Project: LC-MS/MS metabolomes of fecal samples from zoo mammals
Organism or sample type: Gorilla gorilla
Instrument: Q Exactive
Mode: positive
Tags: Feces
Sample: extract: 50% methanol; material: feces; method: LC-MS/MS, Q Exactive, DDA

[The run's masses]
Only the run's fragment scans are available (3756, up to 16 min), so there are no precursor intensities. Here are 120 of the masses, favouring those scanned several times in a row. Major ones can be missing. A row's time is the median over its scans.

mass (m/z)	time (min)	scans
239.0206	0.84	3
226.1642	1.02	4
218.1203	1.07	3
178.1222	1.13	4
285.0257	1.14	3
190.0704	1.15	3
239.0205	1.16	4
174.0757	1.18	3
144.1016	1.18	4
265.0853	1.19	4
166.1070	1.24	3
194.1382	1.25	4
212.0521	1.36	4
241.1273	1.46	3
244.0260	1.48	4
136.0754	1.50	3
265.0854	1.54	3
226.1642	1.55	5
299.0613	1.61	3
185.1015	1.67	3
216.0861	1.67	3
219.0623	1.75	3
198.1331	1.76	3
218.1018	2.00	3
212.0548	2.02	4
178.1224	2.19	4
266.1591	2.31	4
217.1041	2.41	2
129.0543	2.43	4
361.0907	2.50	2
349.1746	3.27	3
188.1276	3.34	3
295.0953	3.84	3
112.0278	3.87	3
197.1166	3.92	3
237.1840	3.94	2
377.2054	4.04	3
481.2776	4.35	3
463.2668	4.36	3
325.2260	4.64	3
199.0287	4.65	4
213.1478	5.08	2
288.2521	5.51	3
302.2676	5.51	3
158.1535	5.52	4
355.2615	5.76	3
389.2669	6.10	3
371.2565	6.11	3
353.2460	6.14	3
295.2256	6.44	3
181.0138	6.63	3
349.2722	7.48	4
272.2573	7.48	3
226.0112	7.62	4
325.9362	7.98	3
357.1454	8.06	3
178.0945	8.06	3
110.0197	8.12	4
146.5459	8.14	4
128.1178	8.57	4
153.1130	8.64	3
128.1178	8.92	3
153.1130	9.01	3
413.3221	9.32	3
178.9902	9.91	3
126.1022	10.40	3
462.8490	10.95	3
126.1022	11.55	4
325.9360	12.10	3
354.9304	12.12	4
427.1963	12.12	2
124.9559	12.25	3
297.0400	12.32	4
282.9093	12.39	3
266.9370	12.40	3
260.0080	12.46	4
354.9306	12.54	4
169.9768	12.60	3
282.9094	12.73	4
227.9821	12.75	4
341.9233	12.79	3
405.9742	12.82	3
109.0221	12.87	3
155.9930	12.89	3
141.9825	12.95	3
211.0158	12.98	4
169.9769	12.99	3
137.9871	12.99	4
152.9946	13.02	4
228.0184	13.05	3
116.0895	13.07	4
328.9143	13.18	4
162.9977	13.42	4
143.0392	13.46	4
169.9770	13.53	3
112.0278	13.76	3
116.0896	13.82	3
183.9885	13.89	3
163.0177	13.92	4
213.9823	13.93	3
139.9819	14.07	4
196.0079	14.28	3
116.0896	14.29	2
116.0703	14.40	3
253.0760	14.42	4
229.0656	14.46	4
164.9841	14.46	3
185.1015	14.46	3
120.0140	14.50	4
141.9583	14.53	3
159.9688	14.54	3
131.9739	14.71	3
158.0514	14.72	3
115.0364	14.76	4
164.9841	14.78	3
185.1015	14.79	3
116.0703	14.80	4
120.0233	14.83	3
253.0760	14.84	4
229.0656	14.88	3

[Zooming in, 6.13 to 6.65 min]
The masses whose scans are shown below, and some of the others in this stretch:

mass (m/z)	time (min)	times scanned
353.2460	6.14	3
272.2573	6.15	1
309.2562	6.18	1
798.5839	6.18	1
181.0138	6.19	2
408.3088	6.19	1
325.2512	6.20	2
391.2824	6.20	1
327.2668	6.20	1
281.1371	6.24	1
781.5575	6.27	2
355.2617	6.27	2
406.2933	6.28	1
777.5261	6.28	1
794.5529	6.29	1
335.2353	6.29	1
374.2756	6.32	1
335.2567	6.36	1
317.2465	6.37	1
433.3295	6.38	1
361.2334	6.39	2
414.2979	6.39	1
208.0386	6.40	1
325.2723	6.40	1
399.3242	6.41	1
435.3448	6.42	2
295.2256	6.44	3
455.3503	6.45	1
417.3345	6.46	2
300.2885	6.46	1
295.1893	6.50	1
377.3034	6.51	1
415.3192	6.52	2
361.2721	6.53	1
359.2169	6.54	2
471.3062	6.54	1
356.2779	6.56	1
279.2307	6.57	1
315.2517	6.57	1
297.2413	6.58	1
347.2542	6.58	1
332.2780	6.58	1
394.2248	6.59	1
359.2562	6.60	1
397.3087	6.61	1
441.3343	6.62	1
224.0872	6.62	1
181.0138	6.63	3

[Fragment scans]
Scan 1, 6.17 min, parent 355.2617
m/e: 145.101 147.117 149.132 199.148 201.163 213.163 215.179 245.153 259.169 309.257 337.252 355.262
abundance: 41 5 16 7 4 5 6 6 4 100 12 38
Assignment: The ion is C24H35O2+. Possibly formed in the source. Confidence 1.00.
Fragment ions:
  145.101 = C11H13+
  147.117 = C11H15+
  149.132 = C11H17+
  199.148 = C15H19+ (C9H16O2 lost)
  201.163 = C15H21+ (C9H14O2 lost)
  213.163 = C16H21+ (C8H14O2 lost)
  215.179 = C16H23+ (C8H12O2 lost)
  245.153 = C16H21O2+ (C8H14 lost)
  259.169 = C17H23O2+ (C7H12 lost)
  309.257 = C23H33+ (CH2O2 lost)
  337.252 = C24H33O+ (H2O lost)
  355.262 = C24H35O2+ (precursor)

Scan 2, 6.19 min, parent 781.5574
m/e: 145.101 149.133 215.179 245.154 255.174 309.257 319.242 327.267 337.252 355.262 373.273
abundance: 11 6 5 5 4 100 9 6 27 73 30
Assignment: The ion is C48H77O8+. Confidence 0.99. Class: Steroids and steroid derivatives.
Fragment ions:
  145.101 = C11H13+
  149.133 = C11H17+
  215.179 = C16H23+
  245.154 = C16H21O2+
  255.174 = C18H23O+
  309.257 = C23H33+
  319.242 = C24H31+
  327.267 = C23H35O+
  337.252 = C24H33O+
  355.262 = C24H35O2+
  373.273 = C24H37O3+

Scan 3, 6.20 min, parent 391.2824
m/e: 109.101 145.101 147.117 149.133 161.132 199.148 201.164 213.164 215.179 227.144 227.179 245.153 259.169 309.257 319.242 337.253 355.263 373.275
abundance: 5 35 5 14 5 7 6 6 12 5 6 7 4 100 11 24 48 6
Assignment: C24H38O4, seen as [M+H]+. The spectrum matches 12-Ketolithocholic acid, CC(CCC(=O)O)C1CCC2C3CCC4CC(O)CCC4(C)C3CC(=O)C12C (MSI level 2).
Fragment ions:
  109.101 = C8H13+
  145.101 = C11H13+
  147.117 = C11H15+
  149.133 = C11H17+
  161.132 = C12H17+
  199.148 = C15H19+ (C9H20O4 lost)
  201.164 = C15H21+ (C9H18O4 lost)
  213.164 = C16H21+ (C8H18O4 lost)
  215.179 = C16H23+ (C8H16O4 lost)
  227.179 = C17H23+ (C7H16O4 lost)
  245.153 = C16H21O2+ (C8H18O2 lost)
  259.169 = C17H23O2+ (C7H16O2 lost)
  309.257 = C23H33+
  319.242 = C24H31+
  337.253 = C24H33O+ (3 H2O lost)
  355.263 = C24H35O2+ (2 H2O lost)
  373.275 = C24H37O3+ (H2O lost)

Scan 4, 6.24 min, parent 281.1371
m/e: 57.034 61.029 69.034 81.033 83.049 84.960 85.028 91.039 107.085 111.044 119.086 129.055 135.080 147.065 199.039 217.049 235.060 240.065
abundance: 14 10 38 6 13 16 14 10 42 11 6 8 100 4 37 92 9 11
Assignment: The ion is C15H21O5+. Confidence 0.99.
Fragment ions:
  57.034 = C3H5O+
  61.029 = C2H5O2+
  69.034 = C4H5O+
  81.033 = C5H5O+
  83.049 = C5H7O+ (C10H14O4 lost)
  85.028 = C4H5O2+ (C11H16O3 lost)
  91.039 = C3H7O3+ (C12H14O2 lost)
  107.085 = C8H11+ (C7H10O5 lost)
  111.044 = C6H7O2+ (C9H14O3 lost)
  119.086 = C9H11+ (C6H10O5 lost)
  129.055 = C6H9O3+ (C9H12O2 lost)
  135.080 = C9H11O+ (C6H10O4 lost)
  147.065 = C6H11O4+ (C9H10O lost)

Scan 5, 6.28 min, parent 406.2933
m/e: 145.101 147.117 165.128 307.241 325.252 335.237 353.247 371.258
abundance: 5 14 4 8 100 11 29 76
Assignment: The ion is C24H40NO4+. Confidence 1.00. Class: Steroids and steroid derivatives.
Fragment ions:
  145.101 = C11H13+
  147.117 = C11H15+
  165.128 = C11H17O+
  307.241 = C23H31+
  325.252 = C23H33O+
  335.237 = C24H31O+
  353.247 = C24H33O2+ (2 H2O + NH3 lost)
  371.258 = C24H35O3+ (H2O + NH3 lost)

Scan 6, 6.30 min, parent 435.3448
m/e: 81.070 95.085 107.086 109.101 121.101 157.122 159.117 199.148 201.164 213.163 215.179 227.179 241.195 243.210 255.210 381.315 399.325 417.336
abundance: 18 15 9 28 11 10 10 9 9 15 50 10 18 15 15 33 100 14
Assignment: The ion is C27H47O4+. Confidence 1.00. Class: Steroids and steroid derivatives.
Fragment ions:
  81.070 = C6H9+
  95.085 = C7H11+
  107.086 = C8H11+
  109.101 = C8H13+
  121.101 = C9H13+
  157.122 = C9H17O2+
  159.117 = C12H15+
  199.148 = C15H19+
  201.164 = C15H21+
  213.163 = C16H21+
  215.179 = C16H23+
  227.179 = C17H23+
  243.210 = C18H27+ (C9H20O4 lost)
  381.315 = C27H41O+ (3 H2O lost)
  399.325 = C27H43O2+ (2 H2O lost)
  417.336 = C27H45O3+ (H2O lost)

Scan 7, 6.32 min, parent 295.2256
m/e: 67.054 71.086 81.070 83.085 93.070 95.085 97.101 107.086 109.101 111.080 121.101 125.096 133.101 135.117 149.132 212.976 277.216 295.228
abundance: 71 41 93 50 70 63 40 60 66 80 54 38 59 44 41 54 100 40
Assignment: The ion is C18H31O3+. Confidence 1.00.
Fragment ions:
  67.054 = C5H7+
  71.086 = C5H11+
  81.070 = C6H9+
  83.085 = C6H11+
  93.070 = C7H9+
  95.085 = C7H11+
  97.101 = C7H13+ (C11H18O3 lost)
  107.086 = C8H11+ (C10H20O3 lost)
  109.101 = C8H13+ (C10H18O3 lost)
  111.080 = C7H11O+ (C11H20O2 lost)
  121.101 = C9H13+ (C9H18O3 lost)
  125.096 = C8H13O+ (C10H18O2 lost)
  133.101 = C10H13+ (C8H18O3 lost)
  135.117 = C10H15+ (C8H16O3 lost)
  149.132 = C11H17+ (C7H14O3 lost)
  277.216 = C18H29O2+ (H2O lost)
  295.228 = C18H31O3+ (precursor)

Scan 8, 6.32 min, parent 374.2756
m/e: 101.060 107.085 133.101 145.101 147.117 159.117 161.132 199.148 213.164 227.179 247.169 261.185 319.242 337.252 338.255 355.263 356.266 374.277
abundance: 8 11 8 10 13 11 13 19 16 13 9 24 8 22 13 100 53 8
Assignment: Likely cholic acid, CC(CCC(=O)O)C1CCC2C3C(O)CC4CC(O)CCC4(C)C3CC(O)C12C or a close isomer (C24H40O5, [M+H-2H2O]+). Confidence 0.87. Class: Steroids and steroid derivatives. The selected precursor is its M+1 isotope peak.

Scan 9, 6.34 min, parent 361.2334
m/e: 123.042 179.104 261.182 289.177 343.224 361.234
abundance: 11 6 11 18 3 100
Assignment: Likely formula C20H34O4 ([M+Na]+, ion C20H34NaO4+). Confidence 0.98.
Fragment ions:
  123.042 = C5H8NaO2+
  179.104 = C9H16NaO2+ (C11H18O2 lost)
  261.182 = C15H26NaO2+ (C5H8O2 lost)
  289.177 = C16H26NaO3+ (C4H8O lost)
  343.224 = C20H32NaO3+ (H2O lost)
  361.234 = C20H34NaO4+ (precursor)

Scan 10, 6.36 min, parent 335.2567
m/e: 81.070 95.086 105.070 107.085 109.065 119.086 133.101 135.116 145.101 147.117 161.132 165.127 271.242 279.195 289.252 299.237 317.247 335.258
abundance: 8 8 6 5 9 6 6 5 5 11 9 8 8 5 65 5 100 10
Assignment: The ion is C21H35O3+. Confidence 0.99.
Fragment ions:
  81.070 = C6H9+
  95.086 = C7H11+
  105.070 = C8H9+
  107.085 = C8H11+
  109.065 = C7H9O+
  119.086 = C9H11+
  133.101 = C10H13+
  135.116 = C10H15+
  145.101 = C11H13+ (C10H22O3 lost)
  147.117 = C11H15+ (C10H20O3 lost)
  161.132 = C12H17+ (C9H18O3 lost)
  165.127 = C11H17O+ (C10H18O2 lost)
  271.242 = C20H31+ (CH2O2 + H2O lost)
  279.195 = C17H27O3+ (C4H8 lost)
  289.252 = C20H33O+ (CH2O2 lost)
  299.237 = C21H31O+ (2 H2O lost)
  317.247 = C21H33O2+ (H2O lost)
  335.258 = C21H35O3+ (precursor)

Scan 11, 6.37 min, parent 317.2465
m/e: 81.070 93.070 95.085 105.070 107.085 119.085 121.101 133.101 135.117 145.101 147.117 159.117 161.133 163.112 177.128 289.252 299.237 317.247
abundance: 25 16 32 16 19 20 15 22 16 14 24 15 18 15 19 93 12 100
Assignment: The ion is C21H33O2+. Confidence 1.00.
Fragment ions:
  81.070 = C6H9+
  93.070 = C7H9+
  95.085 = C7H11+
  105.070 = C8H9+
  107.085 = C8H11+
  119.085 = C9H11+ (C12H22O2 lost)
  121.101 = C9H13+ (C12H20O2 lost)
  133.101 = C10H13+ (C11H20O2 lost)
  135.117 = C10H15+ (C11H18O2 lost)
  145.101 = C11H13+ (C10H20O2 lost)
  147.117 = C11H15+ (C10H18O2 lost)
  159.117 = C12H15+ (C9H18O2 lost)
  161.133 = C12H17+ (C9H16O2 lost)
  163.112 = C11H15O+ (C10H18O lost)
  177.128 = C12H17O+ (C9H16O lost)
  289.252 = C20H33O+ (CO lost)
  299.237 = C21H31O+ (H2O lost)
  317.247 = C21H33O2+ (precursor)

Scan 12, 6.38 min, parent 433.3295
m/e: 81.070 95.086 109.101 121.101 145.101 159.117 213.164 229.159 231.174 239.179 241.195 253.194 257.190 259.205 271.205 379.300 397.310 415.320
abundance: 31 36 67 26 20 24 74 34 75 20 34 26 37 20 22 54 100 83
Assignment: The ion is C27H45O4+. Confidence 1.00. Class: Steroids and steroid derivatives.
Ranked candidates:
  Calcitetrol, C=C1C(=CC=C2CCCC3(C)C2CCC3C(C)CCC(O)C(C)(C)O)CC(O)CC1O as [M+H]+ (0.19)
  CC(CO)C(O)CCC(C)C1CC(O)C2C1(C)CCC1C3(C)CCC(O)CC3C(O)CC12O as [M+H-2H2O]+ (0.11)
  not listed (0.70)
Fragment ions:
  81.070 = C6H9+
  95.086 = C7H11+
  109.101 = C8H13+
  121.101 = C9H13+
  145.101 = C11H13+
  159.117 = C12H15+
  213.164 = C16H21+
  229.159 = C16H21O+
  231.174 = C16H23O+
  241.195 = C18H25+ (C9H20O4 lost)
  257.190 = C18H25O+ (C9H20O3 lost)
  259.205 = C18H27O+ (C9H18O3 lost)
  271.205 = C19H27O+ (C8H18O3 lost)
  379.300 = C27H39O+ (3 H2O lost)
  397.310 = C27H41O2+ (2 H2O lost)
  415.320 = C27H43O3+ (H2O lost)

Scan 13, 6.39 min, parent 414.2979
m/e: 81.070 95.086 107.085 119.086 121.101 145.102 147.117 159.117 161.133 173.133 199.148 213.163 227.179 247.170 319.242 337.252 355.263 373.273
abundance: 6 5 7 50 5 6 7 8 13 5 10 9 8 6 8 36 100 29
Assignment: Ion formula probably C26H40NO3+. Another ion of the same compound would help confirm this. Confidence 0.86.
Fragment ions:
  81.070 = C6H9+
  95.086 = C7H11+
  107.085 = C8H11+
  119.086 = C9H11+
  121.101 = C9H13+
  145.102 = C11H13+
  147.117 = C11H15+
  159.117 = C12H15+
  161.133 = C12H17+
  173.133 = C13H17+
  199.148 = C15H19+
  213.163 = C16H21+
  227.179 = C17H23+ (C9H17NO3 lost)
  247.170 = C16H23O2+ (C10H17NO lost)
  319.242 = C24H31+
  337.252 = C24H33O+ (C2H7NO2 lost)
  355.263 = C24H35O2+ (C2H5NO lost)
  373.273 = C24H37O3+ (C2H3N lost)

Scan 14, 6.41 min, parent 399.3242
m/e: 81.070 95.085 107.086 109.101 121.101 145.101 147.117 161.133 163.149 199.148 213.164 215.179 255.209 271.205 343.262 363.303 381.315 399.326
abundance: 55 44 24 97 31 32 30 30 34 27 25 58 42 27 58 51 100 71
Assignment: The ion is C27H43O2+. Confidence 1.00.
Fragment ions:
  81.070 = C6H9+
  95.085 = C7H11+
  107.086 = C8H11+
  109.101 = C8H13+
  121.101 = C9H13+
  145.101 = C11H13+
  147.117 = C11H15+
  161.133 = C12H17+
  163.149 = C12H19+
  199.148 = C15H19+
  213.164 = C16H21+ (C11H22O2 lost)
  215.179 = C16H23+ (C11H20O2 lost)
  271.205 = C19H27O+ (C8H16O lost)
  343.262 = C23H35O2+ (C4H8 lost)
  363.303 = C27H39+ (2 H2O lost)
  381.315 = C27H41O+ (H2O lost)
  399.326 = C27H43O2+ (precursor)

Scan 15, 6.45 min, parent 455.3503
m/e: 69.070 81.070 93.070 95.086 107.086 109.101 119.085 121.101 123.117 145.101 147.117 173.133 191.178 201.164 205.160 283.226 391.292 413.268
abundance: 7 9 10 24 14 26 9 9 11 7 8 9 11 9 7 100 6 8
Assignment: The ion is C30H47O3+. Confidence 0.99. Class: Prenol lipids.
Fragment ions:
  69.070 = C5H9+
  81.070 = C6H9+
  93.070 = C7H9+
  95.086 = C7H11+
  107.086 = C8H11+
  109.101 = C8H13+
  119.085 = C9H11+
  121.101 = C9H13+
  123.117 = C9H15+
  145.101 = C11H13+
  147.117 = C11H15+
  173.133 = C13H17+
  191.178 = C14H23+
  201.164 = C15H21+
  283.226 = C17H31O3+ (C13H16 lost)

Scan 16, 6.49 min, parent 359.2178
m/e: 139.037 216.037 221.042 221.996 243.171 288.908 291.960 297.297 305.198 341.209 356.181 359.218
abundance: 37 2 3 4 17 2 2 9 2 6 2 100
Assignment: Likely formula C20H32O4 ([M+Na]+, ion C20H32NaO4+). Confidence 0.90.
Fragment ions:
  139.037 = C5H8NaO3+
  243.171 = C15H24NaO+ (C5H8O3 lost)
  341.209 = C20H30NaO3+ (H2O lost)
  359.218 = C20H32NaO4+ (precursor)

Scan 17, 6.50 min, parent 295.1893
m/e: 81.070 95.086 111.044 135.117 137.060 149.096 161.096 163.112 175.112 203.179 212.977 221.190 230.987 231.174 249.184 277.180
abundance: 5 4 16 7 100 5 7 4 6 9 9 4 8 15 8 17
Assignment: The ion is C17H27O4+. Confidence 0.99.
Fragment ions:
  81.070 = C6H9+
  95.086 = C7H11+
  111.044 = C6H7O2+ (C11H20O2 lost)
  135.117 = C10H15+ (C7H12O4 lost)
  137.060 = C8H9O2+ (C9H18O2 lost)
  149.096 = C10H13O+ (C7H14O3 lost)
  161.096 = C11H13O+ (C6H14O3 lost)
  163.112 = C11H15O+ (C6H12O3 lost)
  175.112 = C12H15O+ (C5H12O3 lost)
  203.179 = C15H23+ (C2H4O4 lost)
  221.190 = C15H25O+ (C2H2O3 lost)
  231.174 = C16H23O+ (CH2O2 + H2O lost)
  249.184 = C16H25O2+ (CH2O2 lost)
  277.180 = C17H25O3+ (H2O lost)

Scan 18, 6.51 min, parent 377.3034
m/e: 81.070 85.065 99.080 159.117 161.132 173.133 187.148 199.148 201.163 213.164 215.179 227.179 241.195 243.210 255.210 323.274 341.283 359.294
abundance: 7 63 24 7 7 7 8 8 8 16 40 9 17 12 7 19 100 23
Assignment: The ion is C24H41O3+. Confidence 1.00.
Fragment ions:
  81.070 = C6H9+
  85.065 = C5H9O+
  99.080 = C6H11O+
  159.117 = C12H15+
  161.132 = C12H17+
  173.133 = C13H17+
  187.148 = C14H19+ (C10H22O3 lost)
  199.148 = C15H19+
  201.163 = C15H21+ (C9H20O3 lost)
  215.179 = C16H23+ (C8H18O3 lost)
  243.210 = C18H27+ (C6H14O3 lost)
  323.274 = C24H35+ (3 H2O lost)
  341.283 = C24H37O+ (2 H2O lost)
  359.294 = C24H39O2+ (H2O lost)

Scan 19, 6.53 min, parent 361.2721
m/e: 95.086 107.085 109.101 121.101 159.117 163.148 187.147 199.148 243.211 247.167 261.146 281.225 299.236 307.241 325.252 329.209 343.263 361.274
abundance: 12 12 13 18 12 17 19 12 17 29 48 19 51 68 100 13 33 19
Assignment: The ion is C23H37O3+. Confidence 0.99.
Fragment ions:
  95.086 = C7H11+
  107.085 = C8H11+
  109.101 = C8H13+
  121.101 = C9H13+
  159.117 = C12H15+
  163.148 = C12H19+ (C11H18O3 lost)
  187.147 = C14H19+ (C9H18O3 lost)
  199.148 = C15H19+ (C8H18O3 lost)
  243.211 = C18H27+ (C5H10O3 lost)
  281.225 = C21H29+
  299.236 = C21H31O+ (C2H6O2 lost)
  307.241 = C23H31+ (3 H2O lost)
  325.252 = C23H33O+ (2 H2O lost)
  343.263 = C23H35O2+ (H2O lost)
  361.274 = C23H37O3+ (precursor)

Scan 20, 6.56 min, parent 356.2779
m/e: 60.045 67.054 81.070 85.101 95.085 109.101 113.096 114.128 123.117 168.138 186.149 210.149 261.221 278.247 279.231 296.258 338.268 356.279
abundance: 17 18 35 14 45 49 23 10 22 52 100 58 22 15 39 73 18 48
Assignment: The ion is C20H38NO4+. Confidence 0.98.
Fragment ions:
  60.045 = C2H6NO+
  67.054 = C5H7+
  81.070 = C6H9+
  85.101 = C6H13+
  95.085 = C7H11+
  109.101 = C8H13+
  113.096 = C7H13O+
  114.128 = C7H16N+
  123.117 = C9H15+
  168.138 = C10H18NO+ (C10H20O3 lost)
  186.149 = C10H20NO2+ (C10H18O2 lost)
  210.149 = C12H20NO2+ (C8H18O2 lost)
  261.221 = C18H29O+
  278.247 = C18H32NO+ (C2H6O3 lost)
  279.231 = C18H31O2+ (C2H7NO2 lost)
  296.258 = C18H34NO2+ (C2H4O2 lost)
  338.268 = C20H36NO3+ (H2O lost)
  356.279 = C20H38NO4+ (precursor)

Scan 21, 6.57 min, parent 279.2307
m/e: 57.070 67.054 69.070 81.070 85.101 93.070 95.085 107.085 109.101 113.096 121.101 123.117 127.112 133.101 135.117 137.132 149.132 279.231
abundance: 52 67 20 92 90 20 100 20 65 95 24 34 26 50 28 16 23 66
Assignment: The ion is C18H31O2+. Confidence 1.00.
Fragment ions:
  57.070 = C4H9+
  67.054 = C5H7+
  69.070 = C5H9+
  81.070 = C6H9+ (C12H22O2 lost)
  85.101 = C6H13+ (C12H18O2 lost)
  93.070 = C7H9+ (C11H22O2 lost)
  95.085 = C7H11+ (C11H20O2 lost)
  107.085 = C8H11+ (C10H20O2 lost)
  109.101 = C8H13+ (C10H18O2 lost)
  113.096 = C7H13O+ (C11H18O lost)
  121.101 = C9H13+ (C9H18O2 lost)
  123.117 = C9H15+ (C9H16O2 lost)
  127.112 = C8H15O+ (C10H16O lost)
  133.101 = C10H13+ (C8H18O2 lost)
  135.117 = C10H15+ (C8H16O2 lost)
  137.132 = C10H17+ (C8H14O2 lost)
  149.132 = C11H17+ (C7H14O2 lost)
  279.231 = C18H31O2+ (precursor)

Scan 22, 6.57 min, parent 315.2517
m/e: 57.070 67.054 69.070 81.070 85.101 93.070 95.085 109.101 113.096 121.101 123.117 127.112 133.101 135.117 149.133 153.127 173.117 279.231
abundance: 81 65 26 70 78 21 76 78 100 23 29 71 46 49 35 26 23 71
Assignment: Tentatively the lipid FA 18:1;O2 (C18H34O4, [M+H]+). Confidence 0.67.
Fragment ions:
  57.070 = C4H9+
  67.054 = C5H7+
  69.070 = C5H9+
  81.070 = C6H9+
  85.101 = C6H13+
  93.070 = C7H9+
  95.085 = C7H11+
  109.101 = C8H13+
  113.096 = C7H13O+
  121.101 = C9H13+
  123.117 = C9H15+ (C9H20O4 lost)
  127.112 = C8H15O+ (C10H20O3 lost)
  133.101 = C10H13+
  135.117 = C10H15+
  149.133 = C11H17+
  153.127 = C10H17O+ (C8H18O3 lost)
  173.117 = C9H17O3+ (C9H18O lost)
  279.231 = C18H31O2+ (2 H2O lost)

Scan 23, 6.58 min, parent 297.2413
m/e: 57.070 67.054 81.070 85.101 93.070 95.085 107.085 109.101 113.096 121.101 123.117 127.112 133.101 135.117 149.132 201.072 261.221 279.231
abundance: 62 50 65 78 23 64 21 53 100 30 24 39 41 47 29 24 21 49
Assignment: Appears at about the same time as scan 22, and the two masses fit one molecule, C18H34O4, as [M+H]+ there and [M+H-H2O]+ here. The ion is then C18H33O3+.
Fragment ions:
  57.070 = C4H9+
  67.054 = C5H7+
  81.070 = C6H9+
  85.101 = C6H13+
  93.070 = C7H9+
  95.085 = C7H11+
  107.085 = C8H11+ (C10H22O3 lost)
  109.101 = C8H13+ (C10H20O3 lost)
  113.096 = C7H13O+ (C11H20O2 lost)
  121.101 = C9H13+ (C9H20O3 lost)
  123.117 = C9H15+ (C9H18O3 lost)
  127.112 = C8H15O+ (C10H18O2 lost)
  133.101 = C10H13+
  135.117 = C10H15+ (C8H18O3 lost)
  149.132 = C11H17+ (C7H16O3 lost)
  261.221 = C18H29O+ (2 H2O lost)
  279.231 = C18H31O2+ (H2O lost)

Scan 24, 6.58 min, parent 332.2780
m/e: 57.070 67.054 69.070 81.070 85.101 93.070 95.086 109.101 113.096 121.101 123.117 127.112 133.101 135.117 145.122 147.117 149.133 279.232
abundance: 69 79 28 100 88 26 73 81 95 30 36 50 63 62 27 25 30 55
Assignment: Elutes with scan 22, and together they fit one molecule, C18H34O4, as [M+H]+ there and [M+NH4]+ here. So this ion is probably C18H38NO4+.
Fragment ions:
  57.070 = C4H9+
  67.054 = C5H7+
  69.070 = C5H9+
  81.070 = C6H9+
  85.101 = C6H13+
  93.070 = C7H9+
  95.086 = C7H11+
  109.101 = C8H13+
  113.096 = C7H13O+
  121.101 = C9H13+
  123.117 = C9H15+
  127.112 = C8H15O+
  133.101 = C10H13+
  135.117 = C10H15+
  145.122 = C8H17O2+ (C10H21NO2 lost)
  147.117 = C11H15+
  149.133 = C11H17+
  279.232 = C18H31O2+ (2 H2O + NH3 lost)

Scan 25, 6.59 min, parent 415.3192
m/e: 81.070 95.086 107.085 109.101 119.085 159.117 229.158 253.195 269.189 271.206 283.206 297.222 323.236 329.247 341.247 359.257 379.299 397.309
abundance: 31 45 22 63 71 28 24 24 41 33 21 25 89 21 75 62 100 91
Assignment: The ion is C27H43O3+. Confidence 0.98.
Fragment ions:
  81.070 = C6H9+
  95.086 = C7H11+
  107.085 = C8H11+
  109.101 = C8H13+
  119.085 = C9H11+
  159.117 = C12H15+
  229.158 = C16H21O+ (C11H22O2 lost)
  253.195 = C19H25+ (C8H18O3 lost)
  269.189 = C19H25O+ (C8H18O2 lost)
  271.206 = C19H27O+ (C8H16O2 lost)
  283.206 = C20H27O+ (C7H16O2 lost)
  297.222 = C21H29O+ (C6H14O2 lost)
  329.247 = C22H33O2+ (C5H10O lost)
  341.247 = C23H33O2+ (C4H10O lost)
  359.257 = C23H35O3+ (C4H8 lost)
  379.299 = C27H39O+ (2 H2O lost)
  397.309 = C27H41O2+ (H2O lost)

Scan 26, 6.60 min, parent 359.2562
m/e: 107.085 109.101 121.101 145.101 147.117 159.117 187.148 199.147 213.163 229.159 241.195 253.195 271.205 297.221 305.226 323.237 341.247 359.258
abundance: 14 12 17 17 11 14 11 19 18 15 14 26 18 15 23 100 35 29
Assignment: The ion is C23H35O3+. Confidence 0.97.
Fragment ions:
  107.085 = C8H11+
  109.101 = C8H13+
  121.101 = C9H13+
  145.101 = C11H13+
  147.117 = C11H15+
  159.117 = C12H15+
  187.148 = C14H19+ (C9H16O3 lost)
  199.147 = C15H19+ (C8H16O3 lost)
  213.163 = C16H21+ (C7H14O3 lost)
  229.159 = C16H21O+ (C7H14O2 lost)
  241.195 = C18H25+ (C5H10O3 lost)
  253.195 = C19H25+ (C4H10O3 lost)
  271.205 = C19H27O+ (C4H8O2 lost)
  297.221 = C21H29O+ (C2H6O2 lost)
  305.226 = C23H29+ (3 H2O lost)
  323.237 = C23H31O+ (2 H2O lost)
  341.247 = C23H33O2+ (H2O lost)
  359.258 = C23H35O3+ (precursor)

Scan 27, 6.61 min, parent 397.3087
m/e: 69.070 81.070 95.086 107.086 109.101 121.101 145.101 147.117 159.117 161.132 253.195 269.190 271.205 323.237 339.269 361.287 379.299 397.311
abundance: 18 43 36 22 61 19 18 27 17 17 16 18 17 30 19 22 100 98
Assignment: The ion is C27H41O2+. Confidence 0.99.
Fragment ions:
  69.070 = C5H9+
  81.070 = C6H9+
  95.086 = C7H11+
  107.086 = C8H11+
  109.101 = C8H13+
  121.101 = C9H13+
  145.101 = C11H13+
  147.117 = C11H15+
  159.117 = C12H15+
  161.132 = C12H17+
  253.195 = C19H25+ (C8H16O2 lost)
  269.190 = C19H25O+ (C8H16O lost)
  271.205 = C19H27O+ (C8H14O lost)
  323.237 = C23H31O+ (C4H10O lost)
  339.269 = C24H35O+ (C3H6O lost)
  379.299 = C27H39O+ (H2O lost)
  397.311 = C27H41O2+ (precursor)

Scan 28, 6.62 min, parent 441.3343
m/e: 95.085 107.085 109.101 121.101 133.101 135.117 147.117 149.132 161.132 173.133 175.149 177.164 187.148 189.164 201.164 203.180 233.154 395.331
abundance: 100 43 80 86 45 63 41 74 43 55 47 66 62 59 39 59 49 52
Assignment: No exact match. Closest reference: Obeticholic acid, CCC1C(O)C2C3CCC(C(C)CCC(=O)O)C3(C)CCC2C2(C)CCC(O)CC12 ([M+H-2H2O]+ 385.3101), shifted by +56.0262 (+C3H4O). Ion formula C29H45O3+. The link is tentative.
Fragment ions:
  95.085 = C7H11+
  107.085 = C8H11+
  109.101 = C8H13+
  121.101 = C9H13+
  133.101 = C10H13+
  135.117 = C10H15+
  147.117 = C11H15+
  149.132 = C11H17+
  161.132 = C12H17+
  173.133 = C13H17+
  175.149 = C13H19+
  177.164 = C13H21+
  187.148 = C14H19+
  189.164 = C14H21+
  201.164 = C15H21+
  203.180 = C15H23+
  233.154 = C15H21O2+

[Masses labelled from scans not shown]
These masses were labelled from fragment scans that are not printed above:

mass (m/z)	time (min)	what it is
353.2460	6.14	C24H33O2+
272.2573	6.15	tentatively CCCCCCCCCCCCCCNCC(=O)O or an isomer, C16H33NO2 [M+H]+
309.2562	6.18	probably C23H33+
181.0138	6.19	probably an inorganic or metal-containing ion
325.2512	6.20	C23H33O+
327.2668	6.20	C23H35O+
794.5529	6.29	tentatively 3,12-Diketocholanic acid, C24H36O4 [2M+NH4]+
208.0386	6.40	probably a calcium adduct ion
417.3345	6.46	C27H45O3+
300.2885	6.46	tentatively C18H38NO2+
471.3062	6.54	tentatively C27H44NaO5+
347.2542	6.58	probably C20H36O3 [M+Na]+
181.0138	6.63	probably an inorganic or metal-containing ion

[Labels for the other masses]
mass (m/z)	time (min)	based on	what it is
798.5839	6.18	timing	probably [2M+NH4]+ of the molecule that gives 391.2824 (putatively 12-Ketolithocholic acid)
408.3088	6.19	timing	probably [M+NH4]+ of the molecule that gives 391.2824 (putatively 12-Ketolithocholic acid)
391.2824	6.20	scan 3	putatively 12-Ketolithocholic acid, C24H38O4 [M+H]+
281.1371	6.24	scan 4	C15H21O5+
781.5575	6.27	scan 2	C48H77O8+
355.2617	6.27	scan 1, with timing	probably [M+H-2H2O]+ of the molecule that gives 391.2824 (putatively 12-Ketolithocholic acid)
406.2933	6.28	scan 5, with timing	probably [M+NH4]+ of the molecule that gives 794.5529 (tentatively 3,12-Diketocholanic acid)
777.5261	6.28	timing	probably [2M+H]+ of the molecule that gives 794.5529 (tentatively 3,12-Diketocholanic acid)
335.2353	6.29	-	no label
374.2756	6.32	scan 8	perhaps an isotope peak of C24H37O3+
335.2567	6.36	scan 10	C21H35O3+
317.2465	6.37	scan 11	C21H33O2+
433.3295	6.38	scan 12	C27H45O4+
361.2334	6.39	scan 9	probably C20H34O4 [M+Na]+
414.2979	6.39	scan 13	tentatively C26H40NO3+
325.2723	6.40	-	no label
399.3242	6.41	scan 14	C27H43O2+
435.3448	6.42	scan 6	C27H47O4+
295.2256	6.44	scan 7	C18H31O3+
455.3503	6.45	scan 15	C30H47O3+
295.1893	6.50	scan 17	C17H27O4+
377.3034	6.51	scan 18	C24H41O3+
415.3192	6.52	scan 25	C27H43O3+
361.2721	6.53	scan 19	C23H37O3+
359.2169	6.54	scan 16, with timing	probably C20H32O4 [M+Na]+, though it may just be [M+2Na-H]+ of the molecule that gives 315.2517 (tentatively FA 18:1;O2)
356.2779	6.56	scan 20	C20H38NO4+
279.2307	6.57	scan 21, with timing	probably [M+H-2H2O]+ of the molecule that gives 315.2517 (tentatively FA 18:1;O2)
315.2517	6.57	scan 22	tentatively FA 18:1;O2, C18H34O4 [M+H]+
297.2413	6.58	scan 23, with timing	probably [M+H-H2O]+ of the molecule that gives 315.2517 (tentatively FA 18:1;O2)
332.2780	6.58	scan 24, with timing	probably [M+NH4]+ of the molecule that gives 315.2517 (tentatively FA 18:1;O2)
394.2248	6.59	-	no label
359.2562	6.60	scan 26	C23H35O3+
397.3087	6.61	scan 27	C27H41O2+
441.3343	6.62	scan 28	C29H45O3+
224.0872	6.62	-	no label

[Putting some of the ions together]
- At 6.20 min, 4 masses probably come from one molecule, putatively 12-Ketolithocholic acid (C24H38O4): 391.2824 [M+H]+, 408.3088 [M+NH4]+, 355.2617 [M+H-2H2O]+ and 798.5839 [2M+NH4]+.
- At 6.29 min, 3 masses probably come from one molecule, tentatively 3,12-Diketocholanic acid (C24H36O4): 794.5529 [2M+NH4]+, 406.2933 [M+NH4]+ and 777.5261 [2M+H]+.
- At 6.57 min, 4 masses probably come from one molecule, tentatively FA 18:1;O2 (C18H34O4): 315.2517 [M+H]+, 332.2780 [M+NH4]+, 297.2413 [M+H-H2O]+ and 279.2307 [M+H-2H2O]+.